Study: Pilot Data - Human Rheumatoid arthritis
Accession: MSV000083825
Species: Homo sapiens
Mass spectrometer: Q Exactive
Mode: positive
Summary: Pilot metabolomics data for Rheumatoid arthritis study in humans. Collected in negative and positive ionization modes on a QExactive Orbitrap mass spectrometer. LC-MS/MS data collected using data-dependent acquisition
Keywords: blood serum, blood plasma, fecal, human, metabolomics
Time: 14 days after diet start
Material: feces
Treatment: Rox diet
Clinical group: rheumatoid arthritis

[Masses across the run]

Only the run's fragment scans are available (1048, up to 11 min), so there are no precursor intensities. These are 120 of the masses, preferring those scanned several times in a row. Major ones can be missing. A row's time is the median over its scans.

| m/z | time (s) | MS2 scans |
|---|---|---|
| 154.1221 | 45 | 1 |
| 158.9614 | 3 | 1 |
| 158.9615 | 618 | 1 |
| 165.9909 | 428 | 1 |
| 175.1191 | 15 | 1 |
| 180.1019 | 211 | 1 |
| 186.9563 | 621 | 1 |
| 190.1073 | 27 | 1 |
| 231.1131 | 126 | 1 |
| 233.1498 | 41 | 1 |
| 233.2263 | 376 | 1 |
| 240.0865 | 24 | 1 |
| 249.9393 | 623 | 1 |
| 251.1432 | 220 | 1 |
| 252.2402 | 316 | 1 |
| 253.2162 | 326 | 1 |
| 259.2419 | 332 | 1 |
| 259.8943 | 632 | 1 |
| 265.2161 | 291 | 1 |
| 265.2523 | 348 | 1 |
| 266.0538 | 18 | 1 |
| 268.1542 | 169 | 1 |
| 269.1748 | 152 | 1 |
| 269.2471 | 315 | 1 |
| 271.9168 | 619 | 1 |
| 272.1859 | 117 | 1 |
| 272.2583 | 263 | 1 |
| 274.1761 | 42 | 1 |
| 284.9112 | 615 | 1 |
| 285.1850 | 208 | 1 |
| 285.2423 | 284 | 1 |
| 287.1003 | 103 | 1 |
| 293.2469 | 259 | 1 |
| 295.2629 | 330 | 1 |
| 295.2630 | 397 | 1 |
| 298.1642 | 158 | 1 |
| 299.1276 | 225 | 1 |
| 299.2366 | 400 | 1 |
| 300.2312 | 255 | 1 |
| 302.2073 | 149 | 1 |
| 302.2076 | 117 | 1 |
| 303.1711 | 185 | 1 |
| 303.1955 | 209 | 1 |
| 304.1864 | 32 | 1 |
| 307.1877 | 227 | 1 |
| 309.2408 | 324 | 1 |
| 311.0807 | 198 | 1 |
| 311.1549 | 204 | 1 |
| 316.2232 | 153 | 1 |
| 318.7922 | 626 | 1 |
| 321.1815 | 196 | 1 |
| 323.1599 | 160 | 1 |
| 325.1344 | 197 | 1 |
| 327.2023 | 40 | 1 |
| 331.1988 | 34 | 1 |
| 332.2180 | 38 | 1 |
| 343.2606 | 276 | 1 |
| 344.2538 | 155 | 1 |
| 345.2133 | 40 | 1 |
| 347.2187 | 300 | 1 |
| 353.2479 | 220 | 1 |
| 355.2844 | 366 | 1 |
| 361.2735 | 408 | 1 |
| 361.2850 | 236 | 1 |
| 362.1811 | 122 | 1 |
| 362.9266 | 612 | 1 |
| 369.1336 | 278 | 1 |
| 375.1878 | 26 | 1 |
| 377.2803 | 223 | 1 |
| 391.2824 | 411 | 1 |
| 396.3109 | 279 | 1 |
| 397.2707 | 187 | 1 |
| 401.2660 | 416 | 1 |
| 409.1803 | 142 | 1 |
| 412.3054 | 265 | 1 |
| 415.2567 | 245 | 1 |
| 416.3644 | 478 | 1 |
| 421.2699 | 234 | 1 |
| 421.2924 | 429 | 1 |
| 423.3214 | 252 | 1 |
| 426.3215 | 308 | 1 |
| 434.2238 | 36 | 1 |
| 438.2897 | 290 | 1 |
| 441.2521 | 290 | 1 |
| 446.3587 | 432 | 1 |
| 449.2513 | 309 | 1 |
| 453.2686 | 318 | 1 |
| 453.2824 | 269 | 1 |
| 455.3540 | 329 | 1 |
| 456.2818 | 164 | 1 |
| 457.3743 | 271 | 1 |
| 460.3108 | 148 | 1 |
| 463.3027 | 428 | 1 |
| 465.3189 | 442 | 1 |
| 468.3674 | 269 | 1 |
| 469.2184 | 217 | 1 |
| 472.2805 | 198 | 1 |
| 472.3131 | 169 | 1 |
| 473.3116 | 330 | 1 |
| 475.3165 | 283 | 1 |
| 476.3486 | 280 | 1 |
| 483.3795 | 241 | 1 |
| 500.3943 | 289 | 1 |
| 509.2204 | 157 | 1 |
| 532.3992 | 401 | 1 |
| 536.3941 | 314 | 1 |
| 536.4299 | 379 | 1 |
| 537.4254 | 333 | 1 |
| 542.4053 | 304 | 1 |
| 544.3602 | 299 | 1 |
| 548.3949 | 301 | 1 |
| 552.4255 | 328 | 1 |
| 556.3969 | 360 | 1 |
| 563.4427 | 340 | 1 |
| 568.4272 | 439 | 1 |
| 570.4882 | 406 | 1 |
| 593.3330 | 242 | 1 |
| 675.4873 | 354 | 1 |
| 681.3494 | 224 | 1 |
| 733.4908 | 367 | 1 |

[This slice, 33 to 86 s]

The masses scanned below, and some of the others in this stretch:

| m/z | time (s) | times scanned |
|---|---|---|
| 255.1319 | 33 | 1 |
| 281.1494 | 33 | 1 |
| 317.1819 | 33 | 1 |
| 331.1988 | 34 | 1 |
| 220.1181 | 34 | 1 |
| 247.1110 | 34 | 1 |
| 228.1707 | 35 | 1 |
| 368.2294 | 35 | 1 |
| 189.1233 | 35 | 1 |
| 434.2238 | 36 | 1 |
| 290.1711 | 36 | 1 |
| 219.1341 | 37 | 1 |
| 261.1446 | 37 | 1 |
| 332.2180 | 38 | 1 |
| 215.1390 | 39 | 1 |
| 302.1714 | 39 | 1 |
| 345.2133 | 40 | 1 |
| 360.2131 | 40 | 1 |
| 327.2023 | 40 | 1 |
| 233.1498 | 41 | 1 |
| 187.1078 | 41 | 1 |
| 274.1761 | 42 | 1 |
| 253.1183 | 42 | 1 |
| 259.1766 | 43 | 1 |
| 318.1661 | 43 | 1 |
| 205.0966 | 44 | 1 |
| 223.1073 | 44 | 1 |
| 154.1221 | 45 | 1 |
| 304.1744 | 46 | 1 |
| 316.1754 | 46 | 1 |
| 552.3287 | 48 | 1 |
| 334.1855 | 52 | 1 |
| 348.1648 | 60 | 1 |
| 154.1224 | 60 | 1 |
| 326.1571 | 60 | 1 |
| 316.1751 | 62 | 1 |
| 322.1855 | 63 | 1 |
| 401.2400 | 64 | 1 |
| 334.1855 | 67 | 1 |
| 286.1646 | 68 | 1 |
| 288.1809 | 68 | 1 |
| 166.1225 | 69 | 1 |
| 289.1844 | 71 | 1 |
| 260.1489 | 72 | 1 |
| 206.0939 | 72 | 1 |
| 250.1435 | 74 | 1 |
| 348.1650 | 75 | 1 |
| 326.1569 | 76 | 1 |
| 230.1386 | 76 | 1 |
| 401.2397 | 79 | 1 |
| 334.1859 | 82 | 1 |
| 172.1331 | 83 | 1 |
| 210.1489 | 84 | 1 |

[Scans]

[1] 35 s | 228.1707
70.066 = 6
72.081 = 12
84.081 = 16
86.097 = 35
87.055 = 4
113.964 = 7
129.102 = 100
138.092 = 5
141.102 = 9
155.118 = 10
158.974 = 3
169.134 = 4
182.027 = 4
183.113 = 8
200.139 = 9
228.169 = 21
Ion formula C11H22N3O2+; adduct and structure open. (p = 0.96). Likely class: Carboxylic acids and derivatives.
Annotated peaks: 70.066 = C4H8N+; 72.081 = C4H10N+; 84.081 = C5H10N+; 86.097 = C5H12N+; 129.102 = C6H13N2O+; 138.092 = C8H12NO+; 141.102 = C7H13N2O+; 155.118 = C8H15N2O+; 183.113 = C9H15N2O2+; 200.139 = C9H18N3O2+; 228.169 = precursor

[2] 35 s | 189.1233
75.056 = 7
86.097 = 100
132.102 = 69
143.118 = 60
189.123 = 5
C8H17N2O3+; most likely C8H16N2O3 as [M+H]+. No structure assigned. (p = 0.98). Likely class: Carboxylic acids and derivatives.
Chance of each structure for C8H16N2O3 [M+H]+: Gly-Ile, CCC(C)C(NC(=O)CN)C(=O)O 16%; Gly-Leu, CC(C)CC(NC(=O)CN)C(=O)O 12%; none of these 72%
Annotated peaks: 75.056 = C2H7N2O+; 86.097 = C5H12N+; 132.102 = C6H14NO2+; 143.118 = C7H15N2O+; 189.123 = precursor

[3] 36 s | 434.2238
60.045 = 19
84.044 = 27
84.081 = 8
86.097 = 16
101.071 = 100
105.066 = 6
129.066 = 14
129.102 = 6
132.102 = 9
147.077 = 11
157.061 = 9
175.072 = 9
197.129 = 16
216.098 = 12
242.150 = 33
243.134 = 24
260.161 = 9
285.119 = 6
C17H32N5O8+; most likely C17H31N5O8 as [M+H]+. No structure assigned. (p = 0.99). Likely class: Polypeptides.
Annotated peaks: 60.045 = C2H6NO+; 84.044 = C4H6NO+; 84.081 = C5H10N+; 86.097 = C5H12N+; 101.071 = C4H9N2O+; 105.066 = C3H9N2O2+; 129.066 = C5H9N2O2+; 129.102 = C6H13N2O+; 132.102 = C6H14NO2+; 147.077 = C5H11N2O3+; 157.061 = C6H9N2O3+; 175.072 = C6H11N2O4+; 197.129 = C10H17N2O2+; 216.098 = C8H14N3O4+; 242.150 = C11H20N3O3+; 243.134 = C11H19N2O4+; 260.161 = C11H22N3O4+; 285.119 = C11H17N4O5+

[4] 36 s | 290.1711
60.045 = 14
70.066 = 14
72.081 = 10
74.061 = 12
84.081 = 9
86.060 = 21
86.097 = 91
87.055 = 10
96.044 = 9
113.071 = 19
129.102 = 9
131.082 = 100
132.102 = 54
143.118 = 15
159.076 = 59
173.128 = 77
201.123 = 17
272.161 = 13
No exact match. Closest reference: Ser-Ile, CCC(C)C(NC(=O)C(N)CO)C(=O)O ([M+H]+ 219.1339), shifted by +71.0371 (+C3H5NO). 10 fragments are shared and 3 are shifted. Ion C12H24N3O5+, neutral C12H23N3O5. Treat the relationship as a lead only.
Annotated peaks: 60.045 = C2H6NO+; 70.066 = C4H8N+; 72.081 = C4H10N+; 74.061 = C3H8NO+; 84.081 = C5H10N+; 86.097 = C5H12N+; 87.055 = C3H7N2O+; 131.082 = C5H11N2O2+; 132.102 = C6H14NO2+; 143.118 = C7H15N2O+; 159.076 = C6H11N2O3+; 173.128 = C8H17N2O2+; 201.123 = C9H17N2O3+; 272.161 = C12H22N3O4+

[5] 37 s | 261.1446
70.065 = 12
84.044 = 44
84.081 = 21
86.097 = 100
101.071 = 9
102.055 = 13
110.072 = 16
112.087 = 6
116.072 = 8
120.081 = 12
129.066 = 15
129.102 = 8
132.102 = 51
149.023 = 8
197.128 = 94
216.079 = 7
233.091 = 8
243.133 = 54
C11H21N2O5+; most likely C11H20N2O5 as [M+H]+. No structure assigned. (p = 0.98). Likely class: Carboxylic acids and derivatives.
Chance of each structure for C11H20N2O5 [M+H]+: Glu-Leu, CC(C)CC(NC(=O)C(N)CCC(=O)O)C(=O)O 19%; glutamylisoleucine, CCC(C)C(NC(=O)C(N)CCC(=O)O)C(=O)O 10%; none of these 71%
Annotated peaks: 70.065 = C4H8N+; 84.044 = C4H6NO+; 84.081 = C5H10N+; 86.097 = C5H12N+; 101.071 = C4H9N2O+; 102.055 = C4H8NO2+; 116.072 = C5H10NO2+; 120.081 = C8H10N+; 129.066 = C5H9N2O2+; 129.102 = C6H13N2O+; 132.102 = C6H14NO2+; 197.128 = C10H17N2O2+; 243.133 = C11H19N2O4+

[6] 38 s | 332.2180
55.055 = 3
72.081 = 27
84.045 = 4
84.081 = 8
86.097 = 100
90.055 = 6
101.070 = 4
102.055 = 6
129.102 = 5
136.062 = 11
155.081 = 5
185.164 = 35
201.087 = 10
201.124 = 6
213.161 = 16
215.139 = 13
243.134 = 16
C15H30N3O5+; most likely C15H29N3O5 as [M+H]+. No structure assigned. (p = 0.96). Likely class: Polypeptides.
Chance of each structure for C15H29N3O5 [M+H]+: Leu-Val-Thr, CC(C)CC(N)C(=O)NC(C(=O)NC(C(=O)O)C(C)O)C(C)C 9%; Val-Leu-Thr, CC(C)CC(NC(=O)C(N)C(C)C)C(=O)NC(C(=O)O)C(C)O 5%; Ile-Val-Thr, CCC(C)C(N)C(=O)NC(C(=O)NC(C(=O)O)C(C)O)C(C)C 4%; none of these 82%
Annotated peaks: 72.081 = C4H10N+; 84.081 = C5H10N+; 86.097 = C5H12N+; 90.055 = C3H8NO2+; 101.070 = C4H9N2O+; 102.055 = C4H8NO2+; 129.102 = C6H13N2O+; 155.081 = C7H11N2O2+; 185.164 = C10H21N2O+; 201.087 = C8H13N2O4+; 201.124 = C9H17N2O3+; 215.139 = C10H19N2O3+; 243.134 = C11H19N2O4+

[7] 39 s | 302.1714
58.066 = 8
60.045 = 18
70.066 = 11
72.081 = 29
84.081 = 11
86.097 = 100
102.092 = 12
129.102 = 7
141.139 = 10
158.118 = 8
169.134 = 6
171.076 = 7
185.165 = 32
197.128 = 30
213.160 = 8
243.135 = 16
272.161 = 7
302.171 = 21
Ion formula C13H24N3O5+; adduct and structure open. Another ion of the same compound would help confirm this. (p = 0.91).
Annotated peaks: 58.066 = C3H8N+; 60.045 = C2H6NO+; 70.066 = C4H8N+; 72.081 = C4H10N+; 84.081 = C5H10N+; 86.097 = C5H12N+; 102.092 = C5H12NO+; 129.102 = C6H13N2O+; 141.139 = C8H17N2+; 158.118 = C8H16NO2+; 169.134 = C9H17N2O+; 171.076 = C7H11N2O3+; 185.165 = C10H21N2O+; 197.128 = C10H17N2O2+; 213.160 = C11H21N2O2+; 243.135 = C11H19N2O4+; 272.161 = C12H22N3O4+; 302.171 = precursor

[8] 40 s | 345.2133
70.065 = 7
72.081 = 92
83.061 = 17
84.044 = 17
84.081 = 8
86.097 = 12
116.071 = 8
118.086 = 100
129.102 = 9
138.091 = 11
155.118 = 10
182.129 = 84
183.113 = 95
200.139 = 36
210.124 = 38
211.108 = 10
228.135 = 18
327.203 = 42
[M+H]+ of C15H28N4O5; a weak lead is Gln-Val-Val, CC(C)C(NC(=O)C(NC(=O)C(N)CCC(N)=O)C(C)C)C(=O)O or something close to it. (p = 0.51).
Chance of each structure for C15H28N4O5 [M+H]+: Gln-Val-Val, CC(C)C(NC(=O)C(NC(=O)C(N)CCC(N)=O)C(C)C)C(=O)O 39%; none of these 61%
Annotated peaks: 70.065 = C4H8N+; 72.081 = C4H10N+; 83.061 = C4H7N2+; 84.044 = C4H6NO+; 84.081 = C5H10N+; 86.097 = C5H12N+; 116.071 = C5H10NO2+; 118.086 = C5H12NO2+; 129.102 = C6H13N2O+; 138.091 = C8H12NO+; 155.118 = C8H15N2O+; 182.129 = C9H16N3O+; 183.113 = C9H15N2O2+; 200.139 = C9H18N3O2+; 210.124 = C10H16N3O2+; 211.108 = C10H15N2O3+; 228.135 = C10H18N3O3+; 327.203 = C15H27N4O4+

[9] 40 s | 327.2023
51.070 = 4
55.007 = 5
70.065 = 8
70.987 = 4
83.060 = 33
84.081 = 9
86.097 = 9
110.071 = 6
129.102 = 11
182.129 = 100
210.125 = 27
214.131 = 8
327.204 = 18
Appears at about the same time as scan 8, and the two masses fit one molecule, C15H28N4O5, as [M+H]+ there and [M+H-H2O]+ here. The ion is then C15H27N4O4+.
Annotated peaks: 70.065 = C4H8N+; 83.060 = C4H7N2+; 84.081 = C5H10N+; 86.097 = C5H12N+; 110.071 = C5H8N3+; 129.102 = C6H13N2O+; 182.129 = C9H16N3O+; 327.204 = precursor

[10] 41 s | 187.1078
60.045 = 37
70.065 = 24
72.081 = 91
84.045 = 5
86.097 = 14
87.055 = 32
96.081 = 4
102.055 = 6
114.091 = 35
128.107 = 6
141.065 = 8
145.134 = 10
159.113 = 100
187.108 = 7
Ion formula C8H15N2O3+; adduct and structure open. (p = 1.00).
Chance of each structure for C8H14N2O3 [M+H]+: 3-(hydroxymethyl)-6-propan-2-ylpiperazine-2,5-dione, CC(C)C1NC(=O)C(CO)NC1=O 17%; none of these 83%
Annotated peaks: 60.045 = C2H6NO+; 70.065 = C4H8N+; 72.081 = C4H10N+; 84.045 = C4H6NO+; 86.097 = C5H12N+; 87.055 = C3H7N2O+; 96.081 = C6H10N+; 102.055 = C4H8NO2+; 114.091 = C6H12NO+; 128.107 = C7H14NO+; 141.065 = C6H9N2O2+; 159.113 = C7H15N2O2+; 187.108 = precursor

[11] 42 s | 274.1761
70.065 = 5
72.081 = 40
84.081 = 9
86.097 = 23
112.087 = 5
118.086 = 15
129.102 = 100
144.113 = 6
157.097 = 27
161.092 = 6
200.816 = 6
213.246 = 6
C12H24N3O4+; most likely C12H23N3O4 as [M+H]+. No structure assigned. (p = 0.97).
Chance of each structure for C12H23N3O4 [M+H]+: Gly-Val-Val, CC(C)C(NC(=O)C(NC(=O)CN)C(C)C)C(=O)O 45%; Val-Gly-Val, CC(C)C(N)C(=O)NCC(=O)NC(C(=O)O)C(C)C 5%; none of these 50%
Annotated peaks: 70.065 = C4H8N+; 72.081 = C4H10N+; 84.081 = C5H10N+; 86.097 = C5H12N+; 112.087 = C5H10N3+; 118.086 = C5H12NO2+; 129.102 = C6H13N2O+; 144.113 = C6H14N3O+; 157.097 = C7H13N2O2+; 161.092 = C6H13N2O3+

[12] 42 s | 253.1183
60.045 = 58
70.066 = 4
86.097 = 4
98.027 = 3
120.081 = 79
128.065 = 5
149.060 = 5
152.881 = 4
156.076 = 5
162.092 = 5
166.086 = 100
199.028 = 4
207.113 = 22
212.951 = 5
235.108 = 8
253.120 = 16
[M+H]+ of C12H16N2O4. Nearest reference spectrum Ser-phe, NC(CO)C(=O)NC(Cc1ccccc1)C(=O)O; the fit is partial, so an isomer is as likely.
Annotated peaks: 60.045 = C2H6NO+; 70.066 = C4H8N+; 86.097 = C5H12N+; 120.081 = C8H10N+; 149.060 = C9H9O2+; 162.092 = C10H12NO+; 166.086 = C9H12NO2+; 207.113 = C11H15N2O2+; 235.108 = C12H15N2O3+; 253.120 = precursor

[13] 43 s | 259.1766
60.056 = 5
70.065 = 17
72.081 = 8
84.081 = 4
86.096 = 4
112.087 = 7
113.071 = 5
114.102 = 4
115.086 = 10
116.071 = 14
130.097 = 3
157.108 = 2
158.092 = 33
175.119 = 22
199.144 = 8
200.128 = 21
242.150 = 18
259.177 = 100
Arg-C5:0, C11H22N4O3, [M+H]+, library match (level 2). SMILES CCCCC(=O)NC(CCCNC(=N)N)C(=O)O.
Annotated peaks: 70.065 = C4H8N+; 72.081 = C4H10N+; 86.096 = C5H12N+; 112.087 = C5H10N3+; 113.071 = C5H9N2O+; 114.102 = C5H12N3+; 115.086 = C5H11N2O+; 116.071 = C5H10NO2+; 130.097 = C5H12N3O+; 157.108 = C6H13N4O+; 158.092 = C6H12N3O2+; 175.119 = C6H15N4O2+; 199.144 = C10H19N2O2+; 200.128 = C10H18NO3+; 242.150 = C11H20N3O3+; 259.177 = precursor

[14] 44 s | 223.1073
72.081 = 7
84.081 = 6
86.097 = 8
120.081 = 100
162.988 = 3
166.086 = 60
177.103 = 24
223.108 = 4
[M+H]+ of C11H14N2O3: Glycyl-phenylalanine, NCC(=O)NC(Cc1ccccc1)C(=O)O, or an isomer much like it. (p = 0.93). Likely class: Carboxylic acids and derivatives.
Annotated peaks: 72.081 = C4H10N+; 84.081 = C5H10N+; 86.097 = C5H12N+; 120.081 = C8H10N+; 166.086 = C9H12NO2+; 177.103 = C10H13N2O+; 223.108 = precursor

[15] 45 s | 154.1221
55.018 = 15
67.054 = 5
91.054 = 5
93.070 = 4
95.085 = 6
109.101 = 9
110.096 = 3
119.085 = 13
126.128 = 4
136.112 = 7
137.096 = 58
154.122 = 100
Ion formula C9H16NO+; adduct and structure open. (p = 1.00).
Annotated peaks: 55.018 = C3H3O+; 67.054 = C5H7+; 91.054 = C7H7+; 93.070 = C7H9+; 95.085 = C7H11+; 109.101 = C8H13+; 110.096 = C7H12N+; 119.085 = C9H11+; 126.128 = C8H16N+; 136.112 = C9H14N+; 137.096 = C9H13O+; 154.122 = precursor

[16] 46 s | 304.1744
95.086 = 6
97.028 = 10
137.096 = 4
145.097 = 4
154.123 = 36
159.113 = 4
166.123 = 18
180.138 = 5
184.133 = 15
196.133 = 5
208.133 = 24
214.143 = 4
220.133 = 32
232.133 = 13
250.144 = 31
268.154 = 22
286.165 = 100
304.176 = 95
C14H26NO6+; most likely C14H25NO6 as [M+H]+. No structure assigned. (p = 0.94).
Chance of each structure for C14H25NO6 [M+H]+: O=C(O)CC1(CNCC2(O)OCC(O)C2O)CCCCC1 (in silico) 14%; CC(C)CC1CC(=O)N(CC2(O)OCC(O)C(O)C2O)C1 3%; none of these 83%
Annotated peaks: 95.086 = C7H11+; 97.028 = C5H5O2+; 154.123 = C9H16NO+; 166.123 = C10H16NO+; 180.138 = C11H18NO+; 184.133 = C10H18NO2+; 196.133 = C11H18NO2+; 208.133 = C12H18NO2+; 214.143 = C11H20NO3+; 220.133 = C13H18NO2+; 232.133 = C14H18NO2+; 250.144 = C14H20NO3+; 268.154 = C14H22NO4+; 286.165 = C14H24NO5+; 304.176 = precursor

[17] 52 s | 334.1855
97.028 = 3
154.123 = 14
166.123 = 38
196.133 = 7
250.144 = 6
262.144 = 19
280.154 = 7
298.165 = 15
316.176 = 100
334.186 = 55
C15H28NO7+; most likely C15H27NO7 as [M+H]+. No structure assigned. (p = 0.91).
Annotated peaks: 154.123 = C9H16NO+; 166.123 = C10H16NO+; 196.133 = C11H18NO2+; 250.144 = C14H20NO3+; 262.144 = C15H20NO3+; 280.154 = C15H22NO4+; 298.165 = C15H24NO5+; 316.176 = C15H26NO6+; 334.186 = precursor

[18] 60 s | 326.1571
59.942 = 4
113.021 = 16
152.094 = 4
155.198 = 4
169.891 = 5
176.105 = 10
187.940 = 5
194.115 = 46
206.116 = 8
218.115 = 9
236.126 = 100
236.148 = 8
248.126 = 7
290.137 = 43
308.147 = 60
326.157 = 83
C14H25NNaO6+; most likely C14H25NO6 as [M+Na]+. No structure assigned. (p = 0.96).
Chance of each structure for C14H25NO6 [M+Na]+: CC(C)CC1CC(=O)N(CC2(O)OCC(O)C(O)C2O)C1 29%; none of these 71%
Annotated peaks: 113.021 = C3H6NaO3+; 176.105 = C9H15NNaO+; 194.115 = C9H17NNaO2+; 206.116 = C10H17NNaO2+; 218.115 = C11H17NNaO2+; 236.126 = C11H19NNaO3+; 248.126 = C12H19NNaO3+; 308.147 = C14H23NNaO5+; 326.157 = precursor

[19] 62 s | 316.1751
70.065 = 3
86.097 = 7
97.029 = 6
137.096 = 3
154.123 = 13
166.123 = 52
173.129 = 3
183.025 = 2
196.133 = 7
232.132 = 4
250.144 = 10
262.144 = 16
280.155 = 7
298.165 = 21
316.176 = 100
C15H26NO6+; most likely C15H25NO6 as [M+H]+. No structure assigned. (p = 0.84).
Chance of each structure for C15H25NO6 [M+H]+: O=C(CN1CC2(CCCCC2)CC1=O)C(O)C(O)C(O)CO (in silico) 15%; none of these 85%
Annotated peaks: 70.065 = C4H8N+; 86.097 = C5H12N+; 97.029 = C5H5O2+; 137.096 = C9H13O+; 154.123 = C9H16NO+; 166.123 = C10H16NO+; 196.133 = C11H18NO2+; 232.132 = C14H18NO2+; 250.144 = C14H20NO3+; 262.144 = C15H20NO3+; 280.155 = C15H22NO4+; 298.165 = C15H24NO5+; 316.176 = precursor

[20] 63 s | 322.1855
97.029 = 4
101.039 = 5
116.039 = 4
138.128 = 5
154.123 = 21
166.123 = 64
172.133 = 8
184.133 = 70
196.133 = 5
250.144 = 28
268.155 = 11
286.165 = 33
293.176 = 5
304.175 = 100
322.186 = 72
C14H28NO7+; most likely C14H27NO7 as [M+H]+. No structure assigned. (p = 0.94).
Annotated peaks: 97.029 = C5H5O2+; 101.039 = C8H5+; 138.128 = C9H16N+; 154.123 = C9H16NO+; 166.123 = C10H16NO+; 172.133 = C9H18NO2+; 184.133 = C10H18NO2+; 196.133 = C11H18NO2+; 250.144 = C14H20NO3+; 268.155 = C14H22NO4+; 286.165 = C14H24NO5+; 304.175 = C14H26NO6+; 322.186 = precursor

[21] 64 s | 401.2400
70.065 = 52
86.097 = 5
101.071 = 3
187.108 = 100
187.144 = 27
C18H33N4O6+; most likely C18H32N4O6 as [M+H]+. No structure assigned. (p = 0.99). Likely class: Polypeptides.
Chance of each structure for C18H32N4O6 [M+H]+: CCC(C)C(NC(=O)C(N)C(C)O)C(=O)N1CCCC1C(=O)NC(C)C(=O)O (in silico) 8%; CC(C)CC(NC(=O)C(N)C(C)O)C(=O)N1CCCC1C(=O)NC(C)C(=O)O (in silico) 6%; none of these 86%
Annotated peaks: 70.065 = C4H8N+; 86.097 = C5H12N+; 187.108 = C8H15N2O3+; 187.144 = C9H19N2O2+

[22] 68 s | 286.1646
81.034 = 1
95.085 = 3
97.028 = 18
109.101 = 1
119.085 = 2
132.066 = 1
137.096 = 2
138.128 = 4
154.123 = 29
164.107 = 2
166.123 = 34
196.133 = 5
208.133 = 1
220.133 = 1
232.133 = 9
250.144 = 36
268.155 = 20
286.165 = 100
C14H24NO5+; most likely C14H23NO5 as [M+H]+. No structure assigned. (p = 0.96).
Annotated peaks: 95.085 = C7H11+; 97.028 = C5H5O2+; 119.085 = C9H11+; 132.066 = C5H10NO3+; 137.096 = C9H13O+; 138.128 = C9H16N+; 154.123 = C9H16NO+; 164.107 = C10H14NO+; 166.123 = C10H16NO+; 196.133 = C11H18NO2+; 232.133 = C14H18NO2+; 250.144 = C14H20NO3+; 268.155 = C14H22NO4+; 286.165 = precursor

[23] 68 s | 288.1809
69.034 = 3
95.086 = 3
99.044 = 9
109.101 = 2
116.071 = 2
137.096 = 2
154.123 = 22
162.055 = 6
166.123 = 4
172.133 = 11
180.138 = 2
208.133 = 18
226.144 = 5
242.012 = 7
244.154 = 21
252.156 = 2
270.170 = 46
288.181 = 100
C14H26NO5+; most likely C14H25NO5 as [M+H]+. No structure assigned. (p = 0.93).
Annotated peaks: 69.034 = C4H5O+; 95.086 = C7H11+; 99.044 = C5H7O2+; 137.096 = C9H13O+; 154.123 = C9H16NO+; 166.123 = C10H16NO+; 172.133 = C9H18NO2+; 180.138 = C11H18NO+; 208.133 = C12H18NO2+; 226.144 = C12H20NO3+; 244.154 = C12H22NO4+; 270.170 = C14H24NO4+; 288.181 = precursor

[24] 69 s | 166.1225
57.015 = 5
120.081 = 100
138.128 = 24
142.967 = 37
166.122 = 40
Ion formula C10H16NO+; adduct and structure open. (p = 0.99).
Annotated peaks: 120.081 = C8H10N+; 138.128 = C9H16N+; 166.122 = precursor

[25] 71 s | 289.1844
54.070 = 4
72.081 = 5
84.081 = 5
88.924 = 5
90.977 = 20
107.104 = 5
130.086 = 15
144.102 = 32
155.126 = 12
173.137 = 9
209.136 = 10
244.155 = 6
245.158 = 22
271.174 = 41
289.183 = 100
Best ion formula, uncertain: C14H26NO5+. What was isolated is the M+1 isotope of that ion.

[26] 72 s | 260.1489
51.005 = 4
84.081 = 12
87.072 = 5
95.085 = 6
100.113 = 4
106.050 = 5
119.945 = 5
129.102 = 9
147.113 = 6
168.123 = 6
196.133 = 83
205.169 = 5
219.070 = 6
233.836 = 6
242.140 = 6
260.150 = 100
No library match. Ranked ion formulas (unconfirmed): C12H22NO5+, score 0.81. The first would be C12H21NO5 as [M+H]+. If C12H22NO5+: fragment formulas: 196.133 C11H18NO2+, 106.050 C3H8NO3+, 95.085 C7H11+, 84.081 C5H10N+. Losses from the precursor: CH2O2 + H2O to 196.133.

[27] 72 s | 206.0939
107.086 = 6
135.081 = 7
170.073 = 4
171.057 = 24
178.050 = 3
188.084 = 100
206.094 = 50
Best ion formula, uncertain: C9H17ClNO2+. (p = 0.72).
Annotated peaks: 107.086 = C8H11+; 171.057 = C9H12ClO+; 188.084 = C9H15ClNO+; 206.094 = precursor

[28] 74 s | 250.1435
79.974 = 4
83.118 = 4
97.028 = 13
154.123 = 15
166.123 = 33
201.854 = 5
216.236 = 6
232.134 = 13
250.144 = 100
Ion formula C14H20NO3+; adduct and structure open. (p = 0.99).
Annotated peaks: 97.028 = C5H5O2+; 154.123 = C9H16NO+; 166.123 = C10H16NO+; 232.134 = C14H18NO2+; 250.144 = precursor

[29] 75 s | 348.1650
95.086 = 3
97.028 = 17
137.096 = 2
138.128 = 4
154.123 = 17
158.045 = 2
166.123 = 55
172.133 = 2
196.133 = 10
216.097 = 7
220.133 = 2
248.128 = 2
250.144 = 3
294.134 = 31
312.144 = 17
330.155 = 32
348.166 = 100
Ion formula C15H26NO8+; adduct and structure open. (p = 0.98).
Annotated peaks: 95.086 = C7H11+; 97.028 = C5H5O2+; 138.128 = C9H16N+; 154.123 = C9H16NO+; 166.123 = C10H16NO+; 196.133 = C11H18NO2+; 250.144 = C14H20NO3+; 294.134 = C15H20NO5+; 312.144 = C15H22NO6+; 330.155 = C15H24NO7+; 348.166 = precursor

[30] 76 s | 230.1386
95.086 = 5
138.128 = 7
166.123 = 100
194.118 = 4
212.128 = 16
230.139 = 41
C11H20NO4+; most likely C11H19NO4 as [M+H]+. No structure assigned. (p = 0.98). Likely class: Carboxylic acids and derivatives.
Chance of each structure for C11H19NO4 [M+H]+: O=C(O)CNCC1(CC(=O)O)CCCCC1 (in silico) 13%; CCCCCCC(=CC(=O)O)NCC(=O)O (in silico) 3%; none of these 84%
Annotated peaks: 95.086 = C7H11+; 138.128 = C9H16N+; 166.123 = C10H16NO+; 194.118 = C11H16NO2+; 212.128 = C11H18NO3+; 230.139 = precursor

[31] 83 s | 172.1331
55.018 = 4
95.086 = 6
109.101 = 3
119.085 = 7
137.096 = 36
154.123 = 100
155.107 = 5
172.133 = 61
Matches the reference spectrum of gabapentin. Formula C9H17NO2, ion [M+H]+, structure NCC1(CC(=O)O)CCCCC1.
Annotated peaks: 55.018 = C3H3O+; 95.086 = C7H11+; 109.101 = C8H13+; 119.085 = C9H11+; 137.096 = C9H13O+; 154.123 = C9H16NO+; 155.107 = C9H15O2+; 172.133 = precursor

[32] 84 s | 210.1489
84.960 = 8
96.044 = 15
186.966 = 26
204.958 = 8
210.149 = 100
C12H20NO2+; most likely C12H19NO2 as [M+H]+. No structure assigned.

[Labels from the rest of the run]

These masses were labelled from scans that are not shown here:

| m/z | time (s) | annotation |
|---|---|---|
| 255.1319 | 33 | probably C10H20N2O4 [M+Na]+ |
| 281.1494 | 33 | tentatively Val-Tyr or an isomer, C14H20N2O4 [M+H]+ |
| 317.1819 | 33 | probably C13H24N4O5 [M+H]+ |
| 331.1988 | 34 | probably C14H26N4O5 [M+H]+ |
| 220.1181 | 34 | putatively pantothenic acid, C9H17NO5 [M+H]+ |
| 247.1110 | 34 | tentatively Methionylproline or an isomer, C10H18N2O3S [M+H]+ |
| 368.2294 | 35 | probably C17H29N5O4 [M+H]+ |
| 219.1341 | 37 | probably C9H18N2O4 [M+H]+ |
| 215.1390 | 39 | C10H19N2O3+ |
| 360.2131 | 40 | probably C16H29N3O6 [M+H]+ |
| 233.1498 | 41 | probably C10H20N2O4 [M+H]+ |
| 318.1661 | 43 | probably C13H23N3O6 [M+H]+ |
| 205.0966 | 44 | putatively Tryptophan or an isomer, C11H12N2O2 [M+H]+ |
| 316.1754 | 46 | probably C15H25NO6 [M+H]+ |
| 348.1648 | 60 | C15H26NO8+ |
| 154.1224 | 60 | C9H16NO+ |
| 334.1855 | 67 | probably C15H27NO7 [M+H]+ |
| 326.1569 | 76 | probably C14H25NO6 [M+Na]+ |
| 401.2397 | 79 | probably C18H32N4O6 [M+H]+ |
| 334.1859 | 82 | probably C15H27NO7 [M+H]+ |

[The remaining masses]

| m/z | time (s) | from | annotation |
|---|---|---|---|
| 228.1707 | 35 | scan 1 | C11H22N3O2+ |
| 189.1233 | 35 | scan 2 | probably C8H16N2O3 [M+H]+ |
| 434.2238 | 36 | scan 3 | probably C17H31N5O8 [M+H]+ |
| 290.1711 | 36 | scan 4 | probably C12H23N3O5 [M+H]+ |
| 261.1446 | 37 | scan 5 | probably C11H20N2O5 [M+H]+ |
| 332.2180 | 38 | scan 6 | probably C15H29N3O5 [M+H]+ |
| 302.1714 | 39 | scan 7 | probably C13H24N3O5+ |
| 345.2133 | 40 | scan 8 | tentatively Gln-Val-Val or an isomer, C15H28N4O5 [M+H]+ |
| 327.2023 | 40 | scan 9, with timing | probably [M+H-H2O]+ of the molecule that gives 345.2133 (tentatively Gln-Val-Val or an isomer) |
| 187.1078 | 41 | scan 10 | C8H15N2O3+ |
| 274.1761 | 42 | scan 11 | probably C12H23N3O4 [M+H]+ |
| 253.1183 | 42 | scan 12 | tentatively Ser-phe or an isomer, C12H16N2O4 [M+H]+ |
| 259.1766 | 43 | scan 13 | putatively Arg-C5:0, C11H22N4O3 [M+H]+ |
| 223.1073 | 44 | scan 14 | Glycyl-phenylalanine or an isomer, C11H14N2O3 [M+H]+ |
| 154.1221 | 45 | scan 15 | C9H16NO+ |
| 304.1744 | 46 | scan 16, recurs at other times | probably C14H25NO6 [M+H]+ (perhaps background, or a peak's tail) |
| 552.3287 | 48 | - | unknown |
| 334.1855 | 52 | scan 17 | probably C15H27NO7 [M+H]+ |
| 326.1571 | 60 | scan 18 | probably C14H25NO6 [M+Na]+ |
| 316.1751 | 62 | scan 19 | probably C15H25NO6 [M+H]+ |
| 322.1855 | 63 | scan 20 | probably C14H27NO7 [M+H]+ |
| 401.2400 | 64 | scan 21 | probably C18H32N4O6 [M+H]+ |
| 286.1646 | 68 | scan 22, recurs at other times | probably C14H23NO5 [M+H]+ (perhaps background, or a peak's tail) |
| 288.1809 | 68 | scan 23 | probably C14H25NO5 [M+H]+ |
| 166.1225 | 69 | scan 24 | C10H16NO+ |
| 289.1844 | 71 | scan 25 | perhaps an isotope peak of C14H26NO5+ |
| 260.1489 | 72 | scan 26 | unknown |
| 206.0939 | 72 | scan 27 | tentatively C9H17ClNO2+ |
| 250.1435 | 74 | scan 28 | C14H20NO3+ |
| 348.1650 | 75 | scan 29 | C15H26NO8+ |
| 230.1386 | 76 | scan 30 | probably C11H19NO4 [M+H]+ |
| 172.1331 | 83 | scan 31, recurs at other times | putatively gabapentin, C9H17NO2 [M+H]+ (perhaps background, or a peak's tail) |
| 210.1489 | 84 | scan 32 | probably C12H19NO2 [M+H]+ |

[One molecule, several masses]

- At 40 s, 2 masses probably come from one molecule, tentatively Gln-Val-Val or an isomer (C15H28N4O5): 345.2133 [M+H]+ and 327.2023 [M+H-H2O]+.